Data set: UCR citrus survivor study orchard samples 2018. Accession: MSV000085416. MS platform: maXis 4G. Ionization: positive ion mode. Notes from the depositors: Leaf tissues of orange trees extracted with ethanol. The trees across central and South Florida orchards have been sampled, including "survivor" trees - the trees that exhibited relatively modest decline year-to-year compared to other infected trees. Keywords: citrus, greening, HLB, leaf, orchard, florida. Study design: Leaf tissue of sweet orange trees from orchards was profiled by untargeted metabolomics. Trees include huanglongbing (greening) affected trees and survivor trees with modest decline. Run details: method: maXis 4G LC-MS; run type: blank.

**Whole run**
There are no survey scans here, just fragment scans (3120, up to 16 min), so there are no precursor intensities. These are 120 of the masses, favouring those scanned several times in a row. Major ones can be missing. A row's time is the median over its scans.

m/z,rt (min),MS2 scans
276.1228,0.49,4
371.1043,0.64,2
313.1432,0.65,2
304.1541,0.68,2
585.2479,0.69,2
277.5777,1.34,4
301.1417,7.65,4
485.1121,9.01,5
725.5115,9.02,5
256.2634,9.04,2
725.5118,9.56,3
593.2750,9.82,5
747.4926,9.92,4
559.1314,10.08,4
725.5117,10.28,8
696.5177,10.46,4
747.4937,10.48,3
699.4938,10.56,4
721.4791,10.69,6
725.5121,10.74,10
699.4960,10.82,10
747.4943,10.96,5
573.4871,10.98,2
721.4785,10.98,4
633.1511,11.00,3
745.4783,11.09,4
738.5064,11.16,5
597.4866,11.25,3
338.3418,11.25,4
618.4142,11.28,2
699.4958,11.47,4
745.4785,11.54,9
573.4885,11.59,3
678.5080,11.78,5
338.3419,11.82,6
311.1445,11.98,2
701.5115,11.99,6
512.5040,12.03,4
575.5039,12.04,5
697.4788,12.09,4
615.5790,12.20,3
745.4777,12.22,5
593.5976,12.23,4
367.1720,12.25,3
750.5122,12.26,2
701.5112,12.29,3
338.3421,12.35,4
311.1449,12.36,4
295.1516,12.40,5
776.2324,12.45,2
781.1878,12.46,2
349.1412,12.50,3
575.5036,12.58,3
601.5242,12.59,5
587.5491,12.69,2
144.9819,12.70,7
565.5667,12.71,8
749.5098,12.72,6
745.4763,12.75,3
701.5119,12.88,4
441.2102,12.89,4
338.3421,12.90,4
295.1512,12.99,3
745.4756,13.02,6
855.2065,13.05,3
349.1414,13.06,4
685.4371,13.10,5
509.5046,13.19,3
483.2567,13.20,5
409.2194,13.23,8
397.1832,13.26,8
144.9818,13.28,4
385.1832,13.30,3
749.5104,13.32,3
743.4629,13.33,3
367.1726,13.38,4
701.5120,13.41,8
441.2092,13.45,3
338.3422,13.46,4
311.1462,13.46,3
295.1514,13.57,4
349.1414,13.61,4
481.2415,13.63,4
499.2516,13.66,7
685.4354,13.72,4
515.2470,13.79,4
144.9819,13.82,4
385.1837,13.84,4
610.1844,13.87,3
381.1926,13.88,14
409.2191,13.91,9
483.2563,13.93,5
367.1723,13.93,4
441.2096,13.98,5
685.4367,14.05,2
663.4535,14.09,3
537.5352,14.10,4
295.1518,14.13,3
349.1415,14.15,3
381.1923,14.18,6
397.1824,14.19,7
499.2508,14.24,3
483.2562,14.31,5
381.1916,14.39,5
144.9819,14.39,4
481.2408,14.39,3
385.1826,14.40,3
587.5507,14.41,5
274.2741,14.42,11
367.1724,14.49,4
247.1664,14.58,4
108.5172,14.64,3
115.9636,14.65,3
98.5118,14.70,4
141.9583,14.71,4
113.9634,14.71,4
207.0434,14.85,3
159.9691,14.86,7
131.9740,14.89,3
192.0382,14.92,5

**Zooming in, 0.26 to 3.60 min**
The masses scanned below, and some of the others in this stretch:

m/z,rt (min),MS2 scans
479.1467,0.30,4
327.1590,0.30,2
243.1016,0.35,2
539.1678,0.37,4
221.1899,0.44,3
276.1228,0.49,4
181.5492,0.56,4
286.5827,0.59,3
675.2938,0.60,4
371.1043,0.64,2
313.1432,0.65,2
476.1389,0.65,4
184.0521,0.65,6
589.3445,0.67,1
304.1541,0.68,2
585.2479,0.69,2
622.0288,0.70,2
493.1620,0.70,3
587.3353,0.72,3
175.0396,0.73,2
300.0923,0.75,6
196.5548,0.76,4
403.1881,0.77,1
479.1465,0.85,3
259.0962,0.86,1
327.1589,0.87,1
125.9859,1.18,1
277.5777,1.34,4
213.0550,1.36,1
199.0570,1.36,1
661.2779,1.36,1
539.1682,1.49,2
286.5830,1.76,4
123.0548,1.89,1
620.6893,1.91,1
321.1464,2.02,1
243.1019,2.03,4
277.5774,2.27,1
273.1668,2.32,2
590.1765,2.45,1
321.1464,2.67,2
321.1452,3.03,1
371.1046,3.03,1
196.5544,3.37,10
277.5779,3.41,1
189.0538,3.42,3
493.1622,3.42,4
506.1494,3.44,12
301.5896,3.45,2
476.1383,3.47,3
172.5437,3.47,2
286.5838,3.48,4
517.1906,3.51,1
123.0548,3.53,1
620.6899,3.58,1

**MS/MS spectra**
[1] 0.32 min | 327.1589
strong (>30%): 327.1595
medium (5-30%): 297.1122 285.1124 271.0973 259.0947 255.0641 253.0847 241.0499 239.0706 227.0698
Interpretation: Likely formula C20H22O4 ([M+H]+, ion C20H23O4+). Estimated probability 0.99.
Ranked candidates for C20H22O4 [M+H]+: 29% Dentatin, C=CC(C)(C)c1c2c(c(OC)c3ccc(=O)oc13)C=CC(C)(C)O2; 17% C=CC(C)(C)c1c(OC)c2c(c3ccc(=O)oc13)OC(C)(C)C=C2; 54% something else
Fragment ions: 227.0698 C14H11O3+; 239.0706 C15H11O3+ (loss of C5H12O); 241.0499 C14H9O4+ (loss of C6H14); 253.0847 C16H13O3+ (loss of C4H10O); 255.0641 C15H11O4+ (loss of C5H12); 271.0973 C16H15O4+ (loss of C4H8); 285.1124 C17H17O4+ (loss of C3H6); 297.1122 C18H17O4+ (loss of C2H6); 327.1595 C20H23O4+ (precursor)

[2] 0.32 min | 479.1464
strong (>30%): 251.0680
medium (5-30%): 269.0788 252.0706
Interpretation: Ion formula C28H24NaO6+; adduct and structure open. Estimated probability 0.99. Likely class: Coumarins and derivatives.
Fragment ions: 251.0680 C14H12NaO3+; 269.0788 C14H14NaO4+

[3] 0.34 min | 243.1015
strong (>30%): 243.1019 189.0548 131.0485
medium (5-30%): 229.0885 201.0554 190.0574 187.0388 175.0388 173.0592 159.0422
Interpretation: Ion formula C15H15O3+; adduct and structure open. Estimated probability 1.00. Likely class: Coumarins and derivatives.
Fragment ions: 131.0485 C9H7O+; 173.0592 C11H9O2+ (loss of C4H6O); 175.0388 C10H7O3+ (loss of C5H8); 187.0388 C11H7O3+ (loss of C4H8); 189.0548 C11H9O3+ (loss of C4H6); 201.0554 C12H9O3+ (loss of C3H6); 243.1019 C15H15O3+ (precursor)

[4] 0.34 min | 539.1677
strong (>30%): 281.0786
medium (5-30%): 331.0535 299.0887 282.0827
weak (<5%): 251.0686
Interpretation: Ion formula C30H28NaO8+; adduct and structure open. Estimated probability 0.99.
Fragment ions: 251.0686 C14H12NaO3+; 281.0786 C15H14NaO4+; 299.0887 C15H16NaO5+

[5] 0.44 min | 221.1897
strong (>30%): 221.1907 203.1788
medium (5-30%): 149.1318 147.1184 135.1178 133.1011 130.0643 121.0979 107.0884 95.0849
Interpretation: Ion formula C15H25O+; adduct and structure open. Estimated probability 1.00.
Ranked candidates for C15H24O [M+H]+: 13% b-Caryophyllene oxide, C=C1CCC2OC2(C)CCC2C1CC2(C)C; 8% Isoaromadendrene oxide, CC1CCC2C1C1C(CCC23CO3)C1(C)C; 3% Nootkatol, C=C(C)C1CCC2=CC(O)CC(C)C2(C)C1; 76% something else
Fragment ions: 95.0849 C7H11+; 133.1011 C10H13+ (loss of C5H12O); 149.1318 C11H17+ (loss of C4H8O); 203.1788 C15H23+ (loss of H2O); 221.1907 C15H25O+ (precursor)

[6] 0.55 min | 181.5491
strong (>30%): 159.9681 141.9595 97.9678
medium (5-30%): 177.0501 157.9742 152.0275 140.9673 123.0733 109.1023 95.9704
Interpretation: Likely inorganic or metal-containing ion. Estimated probability 0.80.

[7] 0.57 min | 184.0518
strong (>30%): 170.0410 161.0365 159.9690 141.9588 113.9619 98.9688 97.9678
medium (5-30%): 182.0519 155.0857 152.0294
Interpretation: No annotation.

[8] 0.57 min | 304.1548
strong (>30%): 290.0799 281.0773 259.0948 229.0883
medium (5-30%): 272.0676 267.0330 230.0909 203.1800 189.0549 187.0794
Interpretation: Tentative composition C17H22NO4+. A better scan would help confirm this. Some main peaks are unassigned, so the spectrum may be mixed.

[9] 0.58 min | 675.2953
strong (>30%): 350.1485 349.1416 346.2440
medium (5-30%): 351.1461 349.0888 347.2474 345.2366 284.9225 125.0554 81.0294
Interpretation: Tentative composition C40H44NaO8+. Estimated probability 0.64.
Fragment ions: 349.0888 C15H18NaO8+; 350.1485 C20H23NaO4+•

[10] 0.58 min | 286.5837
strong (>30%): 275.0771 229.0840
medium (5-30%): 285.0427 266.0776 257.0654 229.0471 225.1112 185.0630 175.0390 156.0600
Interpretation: Not annotated.

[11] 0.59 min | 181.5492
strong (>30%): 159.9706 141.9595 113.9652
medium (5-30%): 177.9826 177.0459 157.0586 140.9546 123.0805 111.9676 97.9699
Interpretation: Likely inorganic or metal-containing ion. Estimated probability 0.80.

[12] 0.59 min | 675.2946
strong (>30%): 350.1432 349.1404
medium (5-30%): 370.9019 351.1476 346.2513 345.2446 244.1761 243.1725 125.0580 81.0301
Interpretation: Tentative composition C40H44NaO8+. Estimated probability 0.64.
Fragment ions: 81.0301 C3H6NaO+; 125.0580 C5H10NaO2+; 243.1725 C15H24NaO+; 346.2513 C22H34O3+•; 349.1404 C20H22NaO4+

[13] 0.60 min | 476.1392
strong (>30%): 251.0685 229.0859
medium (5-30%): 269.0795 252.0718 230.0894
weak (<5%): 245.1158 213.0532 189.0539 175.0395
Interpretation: No confident match or formula.

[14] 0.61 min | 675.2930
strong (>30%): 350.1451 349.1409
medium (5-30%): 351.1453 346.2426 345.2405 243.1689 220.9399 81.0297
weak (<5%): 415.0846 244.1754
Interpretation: Tentative composition C40H44NaO8+. Estimated probability 0.64.
Fragment ions: 349.1409 C20H22NaO4+

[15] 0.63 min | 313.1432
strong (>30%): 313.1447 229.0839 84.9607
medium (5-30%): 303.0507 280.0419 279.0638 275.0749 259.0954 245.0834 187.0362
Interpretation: Tentative composition C19H21O4+. A better scan would help confirm this. Some main peaks are unassigned, so the spectrum may be mixed.

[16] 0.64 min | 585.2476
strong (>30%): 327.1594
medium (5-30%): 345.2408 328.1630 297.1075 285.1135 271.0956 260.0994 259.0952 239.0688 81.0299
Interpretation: Tentative composition C35H37O8+. This ion alone may not settle the call. Estimated probability 0.73.
Fragment ions: 239.0688 C15H11O3+; 259.0952 C15H15O4+; 271.0956 C16H15O4+; 285.1135 C17H17O4+; 327.1594 C20H23O4+

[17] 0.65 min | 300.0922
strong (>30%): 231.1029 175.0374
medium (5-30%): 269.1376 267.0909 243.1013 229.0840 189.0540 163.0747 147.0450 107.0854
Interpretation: Unknown.

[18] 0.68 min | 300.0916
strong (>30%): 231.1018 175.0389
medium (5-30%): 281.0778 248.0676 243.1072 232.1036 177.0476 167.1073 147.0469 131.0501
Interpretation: Small ions: 167.1073 C10H15O2+.

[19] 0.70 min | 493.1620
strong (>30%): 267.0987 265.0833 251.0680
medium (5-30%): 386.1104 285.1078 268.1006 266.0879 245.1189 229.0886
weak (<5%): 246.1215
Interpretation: Tentative composition C29H26NaO6+. Estimated probability 0.69.
Fragment ions: 251.0680 C14H12NaO3+; 265.0833 C15H14NaO3+; 267.0987 C15H16NaO3+; 386.1104 C22H19NaO5+•

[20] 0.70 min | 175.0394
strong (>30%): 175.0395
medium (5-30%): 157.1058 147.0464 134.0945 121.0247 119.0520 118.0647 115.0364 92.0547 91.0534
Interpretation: Tentative composition C10H7O3+.

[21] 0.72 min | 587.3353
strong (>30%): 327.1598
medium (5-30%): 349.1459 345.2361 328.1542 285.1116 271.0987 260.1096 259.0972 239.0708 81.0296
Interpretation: Tentative composition C35H48NaO6+. Estimated probability 0.73.
Fragment ions: 239.0708 C15H11O3+; 259.0972 C15H15O4+; 285.1116 C17H17O4+; 327.1598 C20H23O4+

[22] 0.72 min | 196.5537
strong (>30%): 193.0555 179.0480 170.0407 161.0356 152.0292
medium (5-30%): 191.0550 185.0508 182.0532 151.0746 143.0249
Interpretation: No annotation.

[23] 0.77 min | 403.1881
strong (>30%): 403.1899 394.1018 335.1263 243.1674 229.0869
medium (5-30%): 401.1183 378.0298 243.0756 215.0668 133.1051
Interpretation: Tentative composition C24H28NaO4+. This ion alone may not settle the call. Some main peaks are unassigned, so the spectrum may be mixed.

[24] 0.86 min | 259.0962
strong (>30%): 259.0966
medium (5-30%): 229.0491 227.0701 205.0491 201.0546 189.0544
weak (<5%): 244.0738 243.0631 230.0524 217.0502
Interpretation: Ion formula C15H15O4+; adduct and structure open. Estimated probability 1.00. Likely class: Coumarins and derivatives.
Fragment ions: 189.0544 C11H9O3+ (loss of C4H6O); 201.0546 C12H9O3+ (loss of C3H6O); 205.0491 C11H9O4+ (loss of C4H6); 217.0502 C12H9O4+ (loss of C3H6); 227.0701 C14H11O3+ (loss of CH4O); 229.0491 C13H9O4+ (loss of C2H6); 244.0738 C14H12O4+•; 259.0966 C15H15O4+ (precursor)

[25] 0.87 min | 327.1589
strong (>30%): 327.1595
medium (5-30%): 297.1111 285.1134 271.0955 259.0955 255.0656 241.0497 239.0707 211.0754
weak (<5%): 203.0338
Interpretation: Likely formula C20H22O4 ([M+H]+, ion C20H23O4+). Estimated probability 0.99.
Ranked candidates for C20H22O4 [M+H]+: 29% Dentatin, C=CC(C)(C)c1c2c(c(OC)c3ccc(=O)oc13)C=CC(C)(C)O2; 17% C=CC(C)(C)c1c(OC)c2c(c3ccc(=O)oc13)OC(C)(C)C=C2; 54% something else
Fragment ions: 203.0338 C11H7O4+; 211.0754 C14H11O2+; 239.0707 C15H11O3+ (loss of C5H12O); 241.0497 C14H9O4+ (loss of C6H14); 255.0656 C15H11O4+ (loss of C5H12); 259.0955 C15H15O4+ (loss of C5H8); 271.0955 C16H15O4+ (loss of C4H8); 285.1134 C17H17O4+ (loss of C3H6); 297.1111 C18H17O4+ (loss of C2H6); 327.1595 C20H23O4+ (precursor)

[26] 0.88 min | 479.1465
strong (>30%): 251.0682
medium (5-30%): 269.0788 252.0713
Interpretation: Ion formula C28H24NaO6+; adduct and structure open. Estimated probability 0.99. Likely class: Coumarins and derivatives.
Fragment ions: 251.0682 C14H12NaO3+; 269.0788 C14H14NaO4+

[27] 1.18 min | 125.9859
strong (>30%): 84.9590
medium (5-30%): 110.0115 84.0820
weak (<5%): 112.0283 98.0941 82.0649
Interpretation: Probably not a sample metabolite as such: calcium adduct ion, CaC3H4NO2+. A better scan would help confirm this. Estimated probability 0.83.

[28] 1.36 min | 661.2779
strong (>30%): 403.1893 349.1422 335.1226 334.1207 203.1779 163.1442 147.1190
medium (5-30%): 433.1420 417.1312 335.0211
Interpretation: Small ions: 163.1442 C7H19N2O2+.

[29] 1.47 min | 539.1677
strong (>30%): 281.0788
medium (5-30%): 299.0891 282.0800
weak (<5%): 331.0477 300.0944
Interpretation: Ion formula C30H28NaO8+; adduct and structure open. Estimated probability 0.99.
Fragment ions: 281.0788 C15H14NaO4+; 299.0891 C15H16NaO5+

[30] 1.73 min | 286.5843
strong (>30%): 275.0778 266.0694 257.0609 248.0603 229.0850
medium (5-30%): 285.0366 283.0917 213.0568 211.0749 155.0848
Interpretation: Unassigned.

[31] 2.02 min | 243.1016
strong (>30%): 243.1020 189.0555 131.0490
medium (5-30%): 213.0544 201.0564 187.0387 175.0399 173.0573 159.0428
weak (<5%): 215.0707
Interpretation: Ion formula C15H15O3+; adduct and structure open. Estimated probability 1.00. Likely class: Coumarins and derivatives.
Fragment ions: 131.0490 C9H7O+; 187.0387 C11H7O3+ (loss of C4H8); 189.0555 C11H9O3+ (loss of C4H6); 213.0544 C13H9O3+ (loss of C2H6); 215.0707 C13H11O3+ (loss of C2H4); 243.1020 C15H15O3+ (precursor)

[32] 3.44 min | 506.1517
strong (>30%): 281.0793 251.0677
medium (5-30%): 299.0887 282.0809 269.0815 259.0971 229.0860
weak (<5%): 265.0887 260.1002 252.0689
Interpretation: Not annotated.

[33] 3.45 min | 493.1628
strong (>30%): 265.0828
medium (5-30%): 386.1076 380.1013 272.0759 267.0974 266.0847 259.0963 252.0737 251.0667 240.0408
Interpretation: Tentative composition C29H26NaO6+. Estimated probability 0.69.
Fragment ions: 251.0667 C14H12NaO3+; 259.0963 C15H15O4+; 265.0828 C15H14NaO3+

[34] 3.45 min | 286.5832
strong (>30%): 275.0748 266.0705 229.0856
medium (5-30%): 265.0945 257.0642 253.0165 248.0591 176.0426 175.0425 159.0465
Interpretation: Unknown.

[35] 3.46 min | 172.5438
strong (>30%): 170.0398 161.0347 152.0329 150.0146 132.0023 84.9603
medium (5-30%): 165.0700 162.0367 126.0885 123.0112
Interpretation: Unknown.

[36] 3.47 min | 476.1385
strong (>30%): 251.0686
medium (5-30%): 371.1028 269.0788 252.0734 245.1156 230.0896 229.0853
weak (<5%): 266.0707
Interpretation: Not annotated.

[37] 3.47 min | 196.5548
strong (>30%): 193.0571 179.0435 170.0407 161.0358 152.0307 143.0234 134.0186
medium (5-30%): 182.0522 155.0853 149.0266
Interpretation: Unassigned.

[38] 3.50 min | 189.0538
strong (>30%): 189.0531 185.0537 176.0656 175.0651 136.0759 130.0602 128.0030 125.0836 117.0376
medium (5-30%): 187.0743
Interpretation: Tentative composition C11H9O3+. A better scan would help confirm this. Some main peaks are unassigned, so the spectrum may be mixed.

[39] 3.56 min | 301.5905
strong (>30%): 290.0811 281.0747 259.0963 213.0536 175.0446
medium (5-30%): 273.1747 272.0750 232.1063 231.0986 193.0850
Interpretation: Not annotated.

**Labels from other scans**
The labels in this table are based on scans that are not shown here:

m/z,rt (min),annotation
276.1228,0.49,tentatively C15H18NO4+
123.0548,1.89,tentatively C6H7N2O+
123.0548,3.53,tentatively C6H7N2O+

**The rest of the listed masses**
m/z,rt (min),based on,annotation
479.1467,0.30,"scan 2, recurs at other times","C28H24NaO6+ (perhaps background, or a peak's tail)"
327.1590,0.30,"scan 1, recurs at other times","probably C20H22O4 [M+H]+ (perhaps background, or a peak's tail)"
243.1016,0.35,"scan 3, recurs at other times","C15H15O3+ (perhaps background, or a peak's tail)"
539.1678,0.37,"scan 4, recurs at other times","C30H28NaO8+ (perhaps background, or a peak's tail)"
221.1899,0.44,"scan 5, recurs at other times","C15H25O+ (perhaps background, or a peak's tail)"
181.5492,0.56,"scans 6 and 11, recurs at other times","probably an inorganic or metal-containing ion (perhaps background, or a peak's tail)"
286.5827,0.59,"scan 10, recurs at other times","unknown (perhaps background, or a peak's tail)"
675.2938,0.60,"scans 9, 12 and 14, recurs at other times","tentatively C40H44NaO8+ (perhaps background, or a peak's tail)"
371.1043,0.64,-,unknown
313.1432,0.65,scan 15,tentatively C19H21O4+ (the spectrum may be mixed)
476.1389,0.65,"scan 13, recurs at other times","unknown (perhaps background, or a peak's tail)"
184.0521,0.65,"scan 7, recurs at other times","unknown (perhaps background, or a peak's tail)"
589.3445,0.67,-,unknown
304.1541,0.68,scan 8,tentatively C17H22NO4+ (the spectrum may be mixed)
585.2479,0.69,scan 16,tentatively C35H37O8+
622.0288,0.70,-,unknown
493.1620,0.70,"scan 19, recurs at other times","tentatively C29H26NaO6+ (perhaps background, or a peak's tail)"
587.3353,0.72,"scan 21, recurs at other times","tentatively C35H48NaO6+ (perhaps background, or a peak's tail)"
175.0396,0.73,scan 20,tentatively C10H7O3+
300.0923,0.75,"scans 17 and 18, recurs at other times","unknown (perhaps background, or a peak's tail)"
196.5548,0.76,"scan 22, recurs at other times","unknown (perhaps background, or a peak's tail)"
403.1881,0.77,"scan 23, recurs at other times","tentatively C24H28NaO4+ (the spectrum may be mixed) (perhaps background, or a peak's tail)"
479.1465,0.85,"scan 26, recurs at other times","C28H24NaO6+ (perhaps background, or a peak's tail)"
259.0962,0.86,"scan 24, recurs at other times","C15H15O4+ (perhaps background, or a peak's tail)"
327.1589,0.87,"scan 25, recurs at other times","probably C20H22O4 [M+H]+ (perhaps background, or a peak's tail)"
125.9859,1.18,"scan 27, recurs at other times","probably a calcium adduct ion (perhaps background, or a peak's tail)"
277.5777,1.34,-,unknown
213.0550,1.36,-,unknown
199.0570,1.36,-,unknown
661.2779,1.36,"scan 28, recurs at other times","unknown (perhaps background, or a peak's tail)"
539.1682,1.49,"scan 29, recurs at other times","C30H28NaO8+ (perhaps background, or a peak's tail)"
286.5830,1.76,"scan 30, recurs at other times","unknown (perhaps background, or a peak's tail)"
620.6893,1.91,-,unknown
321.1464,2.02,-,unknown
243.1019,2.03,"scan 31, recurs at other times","C15H15O3+ (perhaps background, or a peak's tail)"
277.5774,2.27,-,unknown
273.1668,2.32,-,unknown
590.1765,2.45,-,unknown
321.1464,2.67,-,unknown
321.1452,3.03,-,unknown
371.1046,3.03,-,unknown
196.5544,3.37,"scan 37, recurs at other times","unknown (perhaps background, or a peak's tail)"
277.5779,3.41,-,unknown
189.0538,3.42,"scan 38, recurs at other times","tentatively C11H9O3+ (the spectrum may be mixed) (perhaps background, or a peak's tail)"
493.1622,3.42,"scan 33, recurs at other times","tentatively C29H26NaO6+ (perhaps background, or a peak's tail)"
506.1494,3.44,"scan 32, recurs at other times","unknown (perhaps background, or a peak's tail)"
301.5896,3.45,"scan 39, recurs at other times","unknown (perhaps background, or a peak's tail)"
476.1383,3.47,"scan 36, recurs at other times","unknown (perhaps background, or a peak's tail)"
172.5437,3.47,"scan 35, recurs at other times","unknown (perhaps background, or a peak's tail)"
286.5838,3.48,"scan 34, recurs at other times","unknown (perhaps background, or a peak's tail)"
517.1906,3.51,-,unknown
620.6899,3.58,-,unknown